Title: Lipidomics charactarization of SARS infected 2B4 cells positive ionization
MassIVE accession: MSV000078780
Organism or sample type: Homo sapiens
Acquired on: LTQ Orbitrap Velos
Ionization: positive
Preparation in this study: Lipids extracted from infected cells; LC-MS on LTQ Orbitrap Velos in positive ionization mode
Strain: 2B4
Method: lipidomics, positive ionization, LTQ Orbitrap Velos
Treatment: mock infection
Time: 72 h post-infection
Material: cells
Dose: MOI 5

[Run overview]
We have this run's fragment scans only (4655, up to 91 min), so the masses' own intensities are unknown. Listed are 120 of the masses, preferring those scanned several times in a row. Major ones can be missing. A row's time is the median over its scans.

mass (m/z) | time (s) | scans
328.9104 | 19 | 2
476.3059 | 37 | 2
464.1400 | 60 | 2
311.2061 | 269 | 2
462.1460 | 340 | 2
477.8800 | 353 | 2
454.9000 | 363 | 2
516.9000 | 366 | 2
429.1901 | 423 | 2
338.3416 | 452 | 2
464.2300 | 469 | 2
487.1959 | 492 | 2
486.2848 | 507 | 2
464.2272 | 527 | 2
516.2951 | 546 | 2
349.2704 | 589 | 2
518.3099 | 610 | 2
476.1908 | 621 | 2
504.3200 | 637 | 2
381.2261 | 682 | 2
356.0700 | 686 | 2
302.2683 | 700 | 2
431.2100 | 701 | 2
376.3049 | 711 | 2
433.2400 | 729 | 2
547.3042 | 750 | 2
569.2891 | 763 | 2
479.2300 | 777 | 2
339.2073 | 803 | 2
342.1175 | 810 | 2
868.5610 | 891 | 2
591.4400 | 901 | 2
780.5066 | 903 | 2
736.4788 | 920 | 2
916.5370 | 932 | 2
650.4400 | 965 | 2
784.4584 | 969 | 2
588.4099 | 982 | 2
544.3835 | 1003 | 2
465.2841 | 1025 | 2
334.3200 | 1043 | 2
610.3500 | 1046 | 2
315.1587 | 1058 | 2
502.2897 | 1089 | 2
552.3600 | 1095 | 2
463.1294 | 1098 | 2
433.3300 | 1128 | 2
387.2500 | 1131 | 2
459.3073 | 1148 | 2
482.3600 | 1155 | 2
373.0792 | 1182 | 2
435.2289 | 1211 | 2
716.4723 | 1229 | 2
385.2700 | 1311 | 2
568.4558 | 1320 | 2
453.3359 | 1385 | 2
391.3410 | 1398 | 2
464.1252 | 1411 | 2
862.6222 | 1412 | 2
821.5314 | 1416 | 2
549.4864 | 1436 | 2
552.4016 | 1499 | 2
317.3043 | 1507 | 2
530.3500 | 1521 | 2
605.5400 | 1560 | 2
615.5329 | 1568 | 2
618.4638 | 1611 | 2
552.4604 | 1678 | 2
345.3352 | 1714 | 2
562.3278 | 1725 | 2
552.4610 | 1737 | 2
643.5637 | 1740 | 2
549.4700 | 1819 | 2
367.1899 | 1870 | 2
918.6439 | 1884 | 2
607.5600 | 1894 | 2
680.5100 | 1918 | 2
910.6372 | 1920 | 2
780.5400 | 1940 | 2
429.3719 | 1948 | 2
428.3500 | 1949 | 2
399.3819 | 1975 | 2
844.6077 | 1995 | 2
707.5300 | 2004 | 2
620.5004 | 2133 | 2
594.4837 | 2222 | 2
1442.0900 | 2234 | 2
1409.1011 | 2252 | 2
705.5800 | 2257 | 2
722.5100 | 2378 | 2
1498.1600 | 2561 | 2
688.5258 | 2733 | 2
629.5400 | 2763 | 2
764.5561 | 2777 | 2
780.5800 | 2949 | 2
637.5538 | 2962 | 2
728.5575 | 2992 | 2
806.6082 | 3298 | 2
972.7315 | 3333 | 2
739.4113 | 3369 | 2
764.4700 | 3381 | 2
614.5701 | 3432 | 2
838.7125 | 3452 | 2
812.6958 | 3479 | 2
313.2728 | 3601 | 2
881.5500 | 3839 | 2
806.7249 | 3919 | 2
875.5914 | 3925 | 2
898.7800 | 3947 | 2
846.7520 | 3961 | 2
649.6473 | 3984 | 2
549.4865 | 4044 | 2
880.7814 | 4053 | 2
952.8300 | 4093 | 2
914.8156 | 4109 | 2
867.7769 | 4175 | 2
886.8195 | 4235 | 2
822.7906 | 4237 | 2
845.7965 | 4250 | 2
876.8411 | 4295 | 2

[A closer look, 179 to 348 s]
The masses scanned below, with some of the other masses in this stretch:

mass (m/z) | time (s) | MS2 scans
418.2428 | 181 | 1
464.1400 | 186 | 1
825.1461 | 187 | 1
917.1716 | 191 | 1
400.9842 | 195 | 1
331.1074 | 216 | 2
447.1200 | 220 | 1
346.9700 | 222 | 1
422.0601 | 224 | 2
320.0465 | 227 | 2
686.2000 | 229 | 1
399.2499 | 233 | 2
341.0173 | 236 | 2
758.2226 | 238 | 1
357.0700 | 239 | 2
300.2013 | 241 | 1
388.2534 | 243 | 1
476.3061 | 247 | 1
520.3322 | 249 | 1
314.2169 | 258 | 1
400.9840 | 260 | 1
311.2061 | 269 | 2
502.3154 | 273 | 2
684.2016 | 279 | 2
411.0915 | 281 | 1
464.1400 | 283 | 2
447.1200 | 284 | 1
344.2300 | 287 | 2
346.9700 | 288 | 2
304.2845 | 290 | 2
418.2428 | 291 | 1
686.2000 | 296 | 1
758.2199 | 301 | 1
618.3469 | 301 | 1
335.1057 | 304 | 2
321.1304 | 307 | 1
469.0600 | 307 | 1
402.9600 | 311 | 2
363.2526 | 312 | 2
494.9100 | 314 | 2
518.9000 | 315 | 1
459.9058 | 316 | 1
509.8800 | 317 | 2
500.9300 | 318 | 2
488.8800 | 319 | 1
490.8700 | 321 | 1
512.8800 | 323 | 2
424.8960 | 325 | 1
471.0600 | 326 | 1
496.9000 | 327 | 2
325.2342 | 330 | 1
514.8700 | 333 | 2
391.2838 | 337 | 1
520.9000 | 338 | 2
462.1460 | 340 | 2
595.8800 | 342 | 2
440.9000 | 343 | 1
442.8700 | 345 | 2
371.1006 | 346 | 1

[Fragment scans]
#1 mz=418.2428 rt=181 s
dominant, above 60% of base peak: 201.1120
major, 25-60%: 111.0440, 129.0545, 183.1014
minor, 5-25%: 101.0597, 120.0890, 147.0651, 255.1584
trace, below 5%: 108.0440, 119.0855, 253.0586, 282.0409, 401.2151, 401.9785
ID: Ion formula C20H36NO8+; adduct and structure open.
Assigned peaks: 255.1584 C14H23O4+; 201.1120 C10H17O4+; 183.1014 C10H15O3+; 147.0651 C6H11O4+; 129.0545 C6H9O3+; 119.0855 C9H11+; 111.0440 C6H7O2+; 101.0597 C5H9O2+

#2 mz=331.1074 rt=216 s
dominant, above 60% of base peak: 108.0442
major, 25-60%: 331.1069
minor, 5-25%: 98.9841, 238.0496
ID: C20H15N2O3+; most likely C20H14N2O3 as [M+H]+. No structure assigned.
Assigned peaks: 331.1069 precursor; 238.0496 C14H8NO3+ (loss of C6H7N); 108.0442 C6H6NO+

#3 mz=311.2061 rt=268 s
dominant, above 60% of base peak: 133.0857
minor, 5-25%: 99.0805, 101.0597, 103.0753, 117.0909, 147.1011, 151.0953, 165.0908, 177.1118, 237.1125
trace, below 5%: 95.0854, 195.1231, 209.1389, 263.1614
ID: C14H31O7+; most likely C14H30O7 as [M+H]+. No structure assigned. Likely class: Organooxygen compounds.
Assigned peaks: 209.1389 C9H21O5+; 195.1231 C8H19O5+; 177.1118 C8H17O4+; 165.0908 C10H13O2+; 147.1011 C7H15O3+; 133.0857 C6H13O3+; 117.0909 C6H13O2+; 103.0753 C5H11O2+; 101.0597 C5H9O2+; 99.0805 C6H11O+; 95.0854 C7H11+
Chance of each structure for C14H30O7 [M+H]+: COCCOCCOCCOCCOCCOCCOC, p=24%; OCCCOCCOCCOCCOCCOCCCO, p=6%; CC(O)COC(C)COCCOCCOCCOCCO (in silico), p=3%; CC(O)COCCOCCOCCOCCOCC(C)O (in silico), p=3%; none of these, p=64%

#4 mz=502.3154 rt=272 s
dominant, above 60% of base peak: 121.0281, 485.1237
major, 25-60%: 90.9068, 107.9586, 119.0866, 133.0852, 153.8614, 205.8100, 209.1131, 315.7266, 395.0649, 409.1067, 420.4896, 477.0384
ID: Tentative composition C29H44NO6+. A better scan would help confirm this. Much of the strong signal is not assigned to this ion.

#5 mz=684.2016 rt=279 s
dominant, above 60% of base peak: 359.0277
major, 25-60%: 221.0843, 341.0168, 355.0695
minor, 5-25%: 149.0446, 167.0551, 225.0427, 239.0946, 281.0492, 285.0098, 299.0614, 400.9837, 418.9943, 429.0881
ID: Likely siloxane background ion.

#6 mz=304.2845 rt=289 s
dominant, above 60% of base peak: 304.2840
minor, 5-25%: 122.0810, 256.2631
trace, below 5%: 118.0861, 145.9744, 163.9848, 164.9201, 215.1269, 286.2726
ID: [M+H]+ of C17H37NO3; a weak lead is N,N-bis(2-hydroxyethyl)tridecan-1-amine oxide, CCCCCCCCCCCCC[N+]([O-])(CCO)CCO or something close to it. Likely class: Organonitrogen compounds.
Assigned peaks: 304.2840 precursor; 286.2726 C17H36NO2+ (loss of H2O); 256.2631 C16H34NO+ (loss of CH4O2); 122.0810 C4H12NO3+; 118.0861 C5H12NO2+
Chance of each structure for C17H37NO3 [M+H]+: N,N-bis(2-hydroxyethyl)tridecan-1-amine oxide, CCCCCCCCCCCCC[N+]([O-])(CCO)CCO, p=38%; none of these, p=62%

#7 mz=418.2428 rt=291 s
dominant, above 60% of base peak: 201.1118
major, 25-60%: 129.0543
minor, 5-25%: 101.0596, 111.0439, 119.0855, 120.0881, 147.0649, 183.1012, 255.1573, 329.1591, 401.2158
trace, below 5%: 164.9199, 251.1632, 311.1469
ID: Ion formula C20H36NO8+; adduct and structure open.
Assigned peaks: 401.2158 C20H33O8+ (loss of NH3); 329.1591 C16H25O7+ (loss of C4H11NO); 201.1118 C10H17O4+; 183.1012 C10H15O3+; 147.0649 C6H11O4+; 129.0543 C6H9O3+; 119.0855 C9H11+; 111.0439 C6H7O2+; 101.0596 C5H9O2+

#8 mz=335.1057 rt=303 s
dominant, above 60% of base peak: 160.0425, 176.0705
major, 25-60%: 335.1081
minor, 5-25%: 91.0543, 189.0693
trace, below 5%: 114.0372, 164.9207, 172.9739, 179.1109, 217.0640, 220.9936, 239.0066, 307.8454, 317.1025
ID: Level 2: Penicillin G | C16H18N2O4S | [M+H]+ | CC1(C)SC2C(NC(=O)Cc3ccccc3)C(=O)N2C1C(=O)O. (Organic acids and derivatives > Carboxylic acids and derivatives).
Assigned peaks: 335.1081 precursor; 217.0640 C8H13N2O3S+; 176.0705 C10H10NO2+; 160.0425 C6H10NO2S+; 114.0372 C5H8NS+; 91.0543 C7H7+ benzyl/tropylium

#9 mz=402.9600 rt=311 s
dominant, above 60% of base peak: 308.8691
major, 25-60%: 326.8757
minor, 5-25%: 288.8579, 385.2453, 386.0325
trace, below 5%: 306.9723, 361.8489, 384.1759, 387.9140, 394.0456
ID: Likely inorganic or metal-containing ion. A better scan would help confirm this.

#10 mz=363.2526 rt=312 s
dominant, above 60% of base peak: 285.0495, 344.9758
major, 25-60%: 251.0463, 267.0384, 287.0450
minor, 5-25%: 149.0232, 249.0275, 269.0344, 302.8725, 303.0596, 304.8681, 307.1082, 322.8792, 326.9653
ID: Tentative composition C22H35O4+. A better scan would help confirm this. Much of the strong signal is not assigned to this ion.

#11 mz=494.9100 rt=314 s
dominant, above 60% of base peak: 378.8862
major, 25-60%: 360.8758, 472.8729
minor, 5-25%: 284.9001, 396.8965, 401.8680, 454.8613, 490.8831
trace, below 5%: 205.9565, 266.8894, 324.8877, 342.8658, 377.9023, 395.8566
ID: Likely inorganic or metal-containing ion.

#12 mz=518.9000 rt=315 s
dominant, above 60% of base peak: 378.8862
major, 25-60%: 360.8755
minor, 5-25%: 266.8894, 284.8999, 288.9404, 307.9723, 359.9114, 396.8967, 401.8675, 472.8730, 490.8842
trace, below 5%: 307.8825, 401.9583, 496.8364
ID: Likely inorganic or metal-containing ion.

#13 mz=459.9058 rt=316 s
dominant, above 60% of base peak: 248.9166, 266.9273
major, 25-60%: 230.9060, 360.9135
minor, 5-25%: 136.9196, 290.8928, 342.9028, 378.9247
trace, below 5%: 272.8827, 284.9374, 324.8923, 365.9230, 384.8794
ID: Likely inorganic or metal-containing ion.

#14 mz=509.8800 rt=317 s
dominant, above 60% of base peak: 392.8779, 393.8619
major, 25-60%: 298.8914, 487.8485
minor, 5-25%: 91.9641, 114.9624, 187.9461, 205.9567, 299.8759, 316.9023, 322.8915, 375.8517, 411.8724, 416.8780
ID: Likely inorganic or metal-containing ion.

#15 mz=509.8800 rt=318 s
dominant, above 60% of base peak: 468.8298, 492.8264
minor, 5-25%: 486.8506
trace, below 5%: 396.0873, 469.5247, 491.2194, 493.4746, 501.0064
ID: Likely inorganic or metal-containing ion. A better scan would help confirm this.

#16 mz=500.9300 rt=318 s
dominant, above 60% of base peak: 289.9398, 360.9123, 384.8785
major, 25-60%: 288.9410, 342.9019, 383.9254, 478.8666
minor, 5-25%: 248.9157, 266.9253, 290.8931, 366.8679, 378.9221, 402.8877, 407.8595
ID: Likely inorganic or metal-containing ion.

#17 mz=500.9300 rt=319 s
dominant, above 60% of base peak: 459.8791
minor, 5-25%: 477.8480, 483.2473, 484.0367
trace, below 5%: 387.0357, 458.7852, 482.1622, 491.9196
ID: Likely inorganic or metal-containing ion. A better scan would help confirm this.

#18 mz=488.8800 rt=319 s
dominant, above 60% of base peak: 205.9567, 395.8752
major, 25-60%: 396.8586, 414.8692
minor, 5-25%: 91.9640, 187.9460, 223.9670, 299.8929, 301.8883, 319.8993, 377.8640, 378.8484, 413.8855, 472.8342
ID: Likely inorganic or metal-containing ion.

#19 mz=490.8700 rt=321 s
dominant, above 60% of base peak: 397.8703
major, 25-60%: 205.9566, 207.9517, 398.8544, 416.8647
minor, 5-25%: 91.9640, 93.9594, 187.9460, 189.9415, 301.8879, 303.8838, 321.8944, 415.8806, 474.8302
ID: Likely inorganic or metal-containing ion.

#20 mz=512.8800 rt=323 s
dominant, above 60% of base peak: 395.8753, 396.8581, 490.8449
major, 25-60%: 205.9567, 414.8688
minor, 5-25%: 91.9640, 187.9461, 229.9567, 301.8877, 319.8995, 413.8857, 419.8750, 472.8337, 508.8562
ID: Likely inorganic or metal-containing ion.

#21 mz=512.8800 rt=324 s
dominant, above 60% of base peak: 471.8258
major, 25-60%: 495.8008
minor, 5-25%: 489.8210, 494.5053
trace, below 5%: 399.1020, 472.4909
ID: Likely inorganic or metal-containing ion. A better scan would help confirm this.

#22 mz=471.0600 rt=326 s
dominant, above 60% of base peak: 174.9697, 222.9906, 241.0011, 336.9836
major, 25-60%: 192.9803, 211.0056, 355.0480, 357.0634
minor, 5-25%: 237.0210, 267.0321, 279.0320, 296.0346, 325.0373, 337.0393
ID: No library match. Tentative formulas, best first: C19H19O12S+, score 0.35.

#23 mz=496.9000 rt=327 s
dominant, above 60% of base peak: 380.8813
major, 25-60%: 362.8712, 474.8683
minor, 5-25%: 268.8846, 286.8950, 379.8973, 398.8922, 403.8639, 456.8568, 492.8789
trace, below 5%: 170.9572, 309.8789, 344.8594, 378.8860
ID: Likely inorganic or metal-containing ion.

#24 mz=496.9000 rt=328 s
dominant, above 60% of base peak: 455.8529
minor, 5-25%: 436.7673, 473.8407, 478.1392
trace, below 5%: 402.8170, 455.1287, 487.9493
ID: Likely inorganic or metal-containing ion. A better scan would help confirm this.

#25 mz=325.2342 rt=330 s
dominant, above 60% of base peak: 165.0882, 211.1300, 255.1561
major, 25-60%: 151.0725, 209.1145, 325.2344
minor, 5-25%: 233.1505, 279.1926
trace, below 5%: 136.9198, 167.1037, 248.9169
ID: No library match. Tentative formulas, best first: C17H34NaO4+, score 0.21.

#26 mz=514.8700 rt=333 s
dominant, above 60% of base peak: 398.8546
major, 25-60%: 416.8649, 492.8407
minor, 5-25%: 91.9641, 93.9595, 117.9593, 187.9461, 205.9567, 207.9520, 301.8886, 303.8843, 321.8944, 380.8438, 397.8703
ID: Likely inorganic or metal-containing ion.

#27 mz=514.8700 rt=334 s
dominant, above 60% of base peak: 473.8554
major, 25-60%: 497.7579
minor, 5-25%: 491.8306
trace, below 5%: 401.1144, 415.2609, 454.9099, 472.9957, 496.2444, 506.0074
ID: Likely inorganic or metal-containing ion. A better scan would help confirm this.

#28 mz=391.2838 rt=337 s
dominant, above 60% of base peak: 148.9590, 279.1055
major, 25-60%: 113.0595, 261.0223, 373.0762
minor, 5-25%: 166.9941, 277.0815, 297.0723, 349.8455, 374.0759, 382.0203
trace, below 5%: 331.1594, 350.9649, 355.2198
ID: Tentative composition C24H39O4+. Much of the strong signal is not assigned to this ion.

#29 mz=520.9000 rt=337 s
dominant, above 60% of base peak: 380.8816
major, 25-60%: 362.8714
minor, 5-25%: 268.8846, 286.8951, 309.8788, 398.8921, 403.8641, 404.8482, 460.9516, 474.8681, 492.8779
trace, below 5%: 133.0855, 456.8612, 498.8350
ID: Likely inorganic or metal-containing ion.

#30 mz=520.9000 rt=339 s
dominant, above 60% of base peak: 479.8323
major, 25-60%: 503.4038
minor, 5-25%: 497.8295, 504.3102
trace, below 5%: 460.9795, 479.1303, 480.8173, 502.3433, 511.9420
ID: Likely inorganic or metal-containing ion. A better scan would help confirm this.

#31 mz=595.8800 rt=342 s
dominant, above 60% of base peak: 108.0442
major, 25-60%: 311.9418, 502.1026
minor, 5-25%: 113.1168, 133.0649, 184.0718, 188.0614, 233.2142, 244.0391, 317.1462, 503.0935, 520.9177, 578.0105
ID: Likely inorganic or metal-containing ion. A better scan would help confirm this.

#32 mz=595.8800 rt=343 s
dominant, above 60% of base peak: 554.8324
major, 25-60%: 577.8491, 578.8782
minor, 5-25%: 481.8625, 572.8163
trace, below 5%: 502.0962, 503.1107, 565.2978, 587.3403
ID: Likely inorganic or metal-containing ion. A better scan would help confirm this.

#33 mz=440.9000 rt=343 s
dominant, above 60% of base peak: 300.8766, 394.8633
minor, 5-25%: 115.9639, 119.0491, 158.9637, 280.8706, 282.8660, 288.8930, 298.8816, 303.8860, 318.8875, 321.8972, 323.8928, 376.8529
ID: Likely inorganic or metal-containing ion.

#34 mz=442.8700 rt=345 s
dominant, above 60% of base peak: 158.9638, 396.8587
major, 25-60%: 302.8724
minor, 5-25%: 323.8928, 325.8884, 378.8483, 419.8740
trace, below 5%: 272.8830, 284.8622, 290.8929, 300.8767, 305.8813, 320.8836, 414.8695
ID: Likely inorganic or metal-containing ion.

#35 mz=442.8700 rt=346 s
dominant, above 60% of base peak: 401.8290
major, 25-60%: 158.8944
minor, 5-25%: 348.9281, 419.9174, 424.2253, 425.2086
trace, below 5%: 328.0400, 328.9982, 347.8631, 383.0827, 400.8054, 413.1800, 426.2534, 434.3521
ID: Likely inorganic or metal-containing ion. A better scan would help confirm this.

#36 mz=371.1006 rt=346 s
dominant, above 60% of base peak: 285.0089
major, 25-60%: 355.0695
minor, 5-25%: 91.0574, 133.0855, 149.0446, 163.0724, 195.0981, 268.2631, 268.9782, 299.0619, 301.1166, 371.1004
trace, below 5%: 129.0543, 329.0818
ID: Likely siloxane background ion. A better scan would help confirm this.

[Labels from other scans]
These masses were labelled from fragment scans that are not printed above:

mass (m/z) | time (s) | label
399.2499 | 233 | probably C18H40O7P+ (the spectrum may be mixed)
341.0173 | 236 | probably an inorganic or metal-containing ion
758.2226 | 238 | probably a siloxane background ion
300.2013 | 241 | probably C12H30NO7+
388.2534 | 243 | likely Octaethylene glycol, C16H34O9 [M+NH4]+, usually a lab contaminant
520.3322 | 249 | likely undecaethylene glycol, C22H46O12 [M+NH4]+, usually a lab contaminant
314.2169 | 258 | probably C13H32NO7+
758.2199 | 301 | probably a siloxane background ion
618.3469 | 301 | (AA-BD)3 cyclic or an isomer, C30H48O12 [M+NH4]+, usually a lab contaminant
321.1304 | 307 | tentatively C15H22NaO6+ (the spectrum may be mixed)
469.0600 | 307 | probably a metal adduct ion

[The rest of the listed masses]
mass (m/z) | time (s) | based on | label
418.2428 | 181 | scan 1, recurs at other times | C20H36NO8+ (perhaps background, or a peak's tail)
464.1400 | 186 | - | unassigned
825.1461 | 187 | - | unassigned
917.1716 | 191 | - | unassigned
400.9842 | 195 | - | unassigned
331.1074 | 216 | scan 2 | probably C20H14N2O3 [M+H]+
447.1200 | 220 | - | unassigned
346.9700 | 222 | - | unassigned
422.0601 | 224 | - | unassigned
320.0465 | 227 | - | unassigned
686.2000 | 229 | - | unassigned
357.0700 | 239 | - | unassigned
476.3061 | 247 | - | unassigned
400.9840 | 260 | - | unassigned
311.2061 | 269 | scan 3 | probably C14H30O7 [M+H]+
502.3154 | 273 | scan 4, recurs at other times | tentatively C29H44NO6+ (the spectrum may be mixed) (perhaps background, or a peak's tail)
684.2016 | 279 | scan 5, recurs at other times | probably a siloxane background ion (perhaps background, or a peak's tail)
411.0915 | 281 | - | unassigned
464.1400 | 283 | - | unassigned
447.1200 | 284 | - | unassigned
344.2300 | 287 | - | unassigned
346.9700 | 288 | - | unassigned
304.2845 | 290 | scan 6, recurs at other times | tentatively N,N-bis(2-hydroxyethyl)tridecan-1-amine oxide or an isomer, C17H37NO3 [M+H]+, usually a lab contaminant (perhaps background, or a peak's tail)
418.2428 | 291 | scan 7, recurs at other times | C20H36NO8+ (perhaps background, or a peak's tail)
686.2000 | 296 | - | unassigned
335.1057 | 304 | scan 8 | putatively Penicillin G, C16H18N2O4S [M+H]+
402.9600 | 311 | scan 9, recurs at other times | probably an inorganic or metal-containing ion (perhaps background, or a peak's tail)
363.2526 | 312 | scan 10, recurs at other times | tentatively C22H35O4+ (the spectrum may be mixed) (perhaps background, or a peak's tail)
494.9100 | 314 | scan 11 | probably an inorganic or metal-containing ion
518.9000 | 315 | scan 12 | probably an inorganic or metal-containing ion
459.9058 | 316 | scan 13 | probably an inorganic or metal-containing ion
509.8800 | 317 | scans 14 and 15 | probably an inorganic or metal-containing ion
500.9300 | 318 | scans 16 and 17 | probably an inorganic or metal-containing ion
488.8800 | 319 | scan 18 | probably an inorganic or metal-containing ion
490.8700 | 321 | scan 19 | probably an inorganic or metal-containing ion
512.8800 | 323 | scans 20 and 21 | probably an inorganic or metal-containing ion
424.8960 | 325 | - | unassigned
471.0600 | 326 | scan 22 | unassigned
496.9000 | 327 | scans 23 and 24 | probably an inorganic or metal-containing ion
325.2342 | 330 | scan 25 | unassigned
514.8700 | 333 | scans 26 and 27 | probably an inorganic or metal-containing ion
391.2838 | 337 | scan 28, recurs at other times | tentatively C24H39O4+ (the spectrum may be mixed) (perhaps background, or a peak's tail)
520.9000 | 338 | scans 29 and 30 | probably an inorganic or metal-containing ion
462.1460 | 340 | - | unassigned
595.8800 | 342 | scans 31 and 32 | probably an inorganic or metal-containing ion
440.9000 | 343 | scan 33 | probably an inorganic or metal-containing ion
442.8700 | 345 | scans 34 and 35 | probably an inorganic or metal-containing ion
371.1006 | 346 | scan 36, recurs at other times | probably a siloxane background ion (perhaps background, or a peak's tail)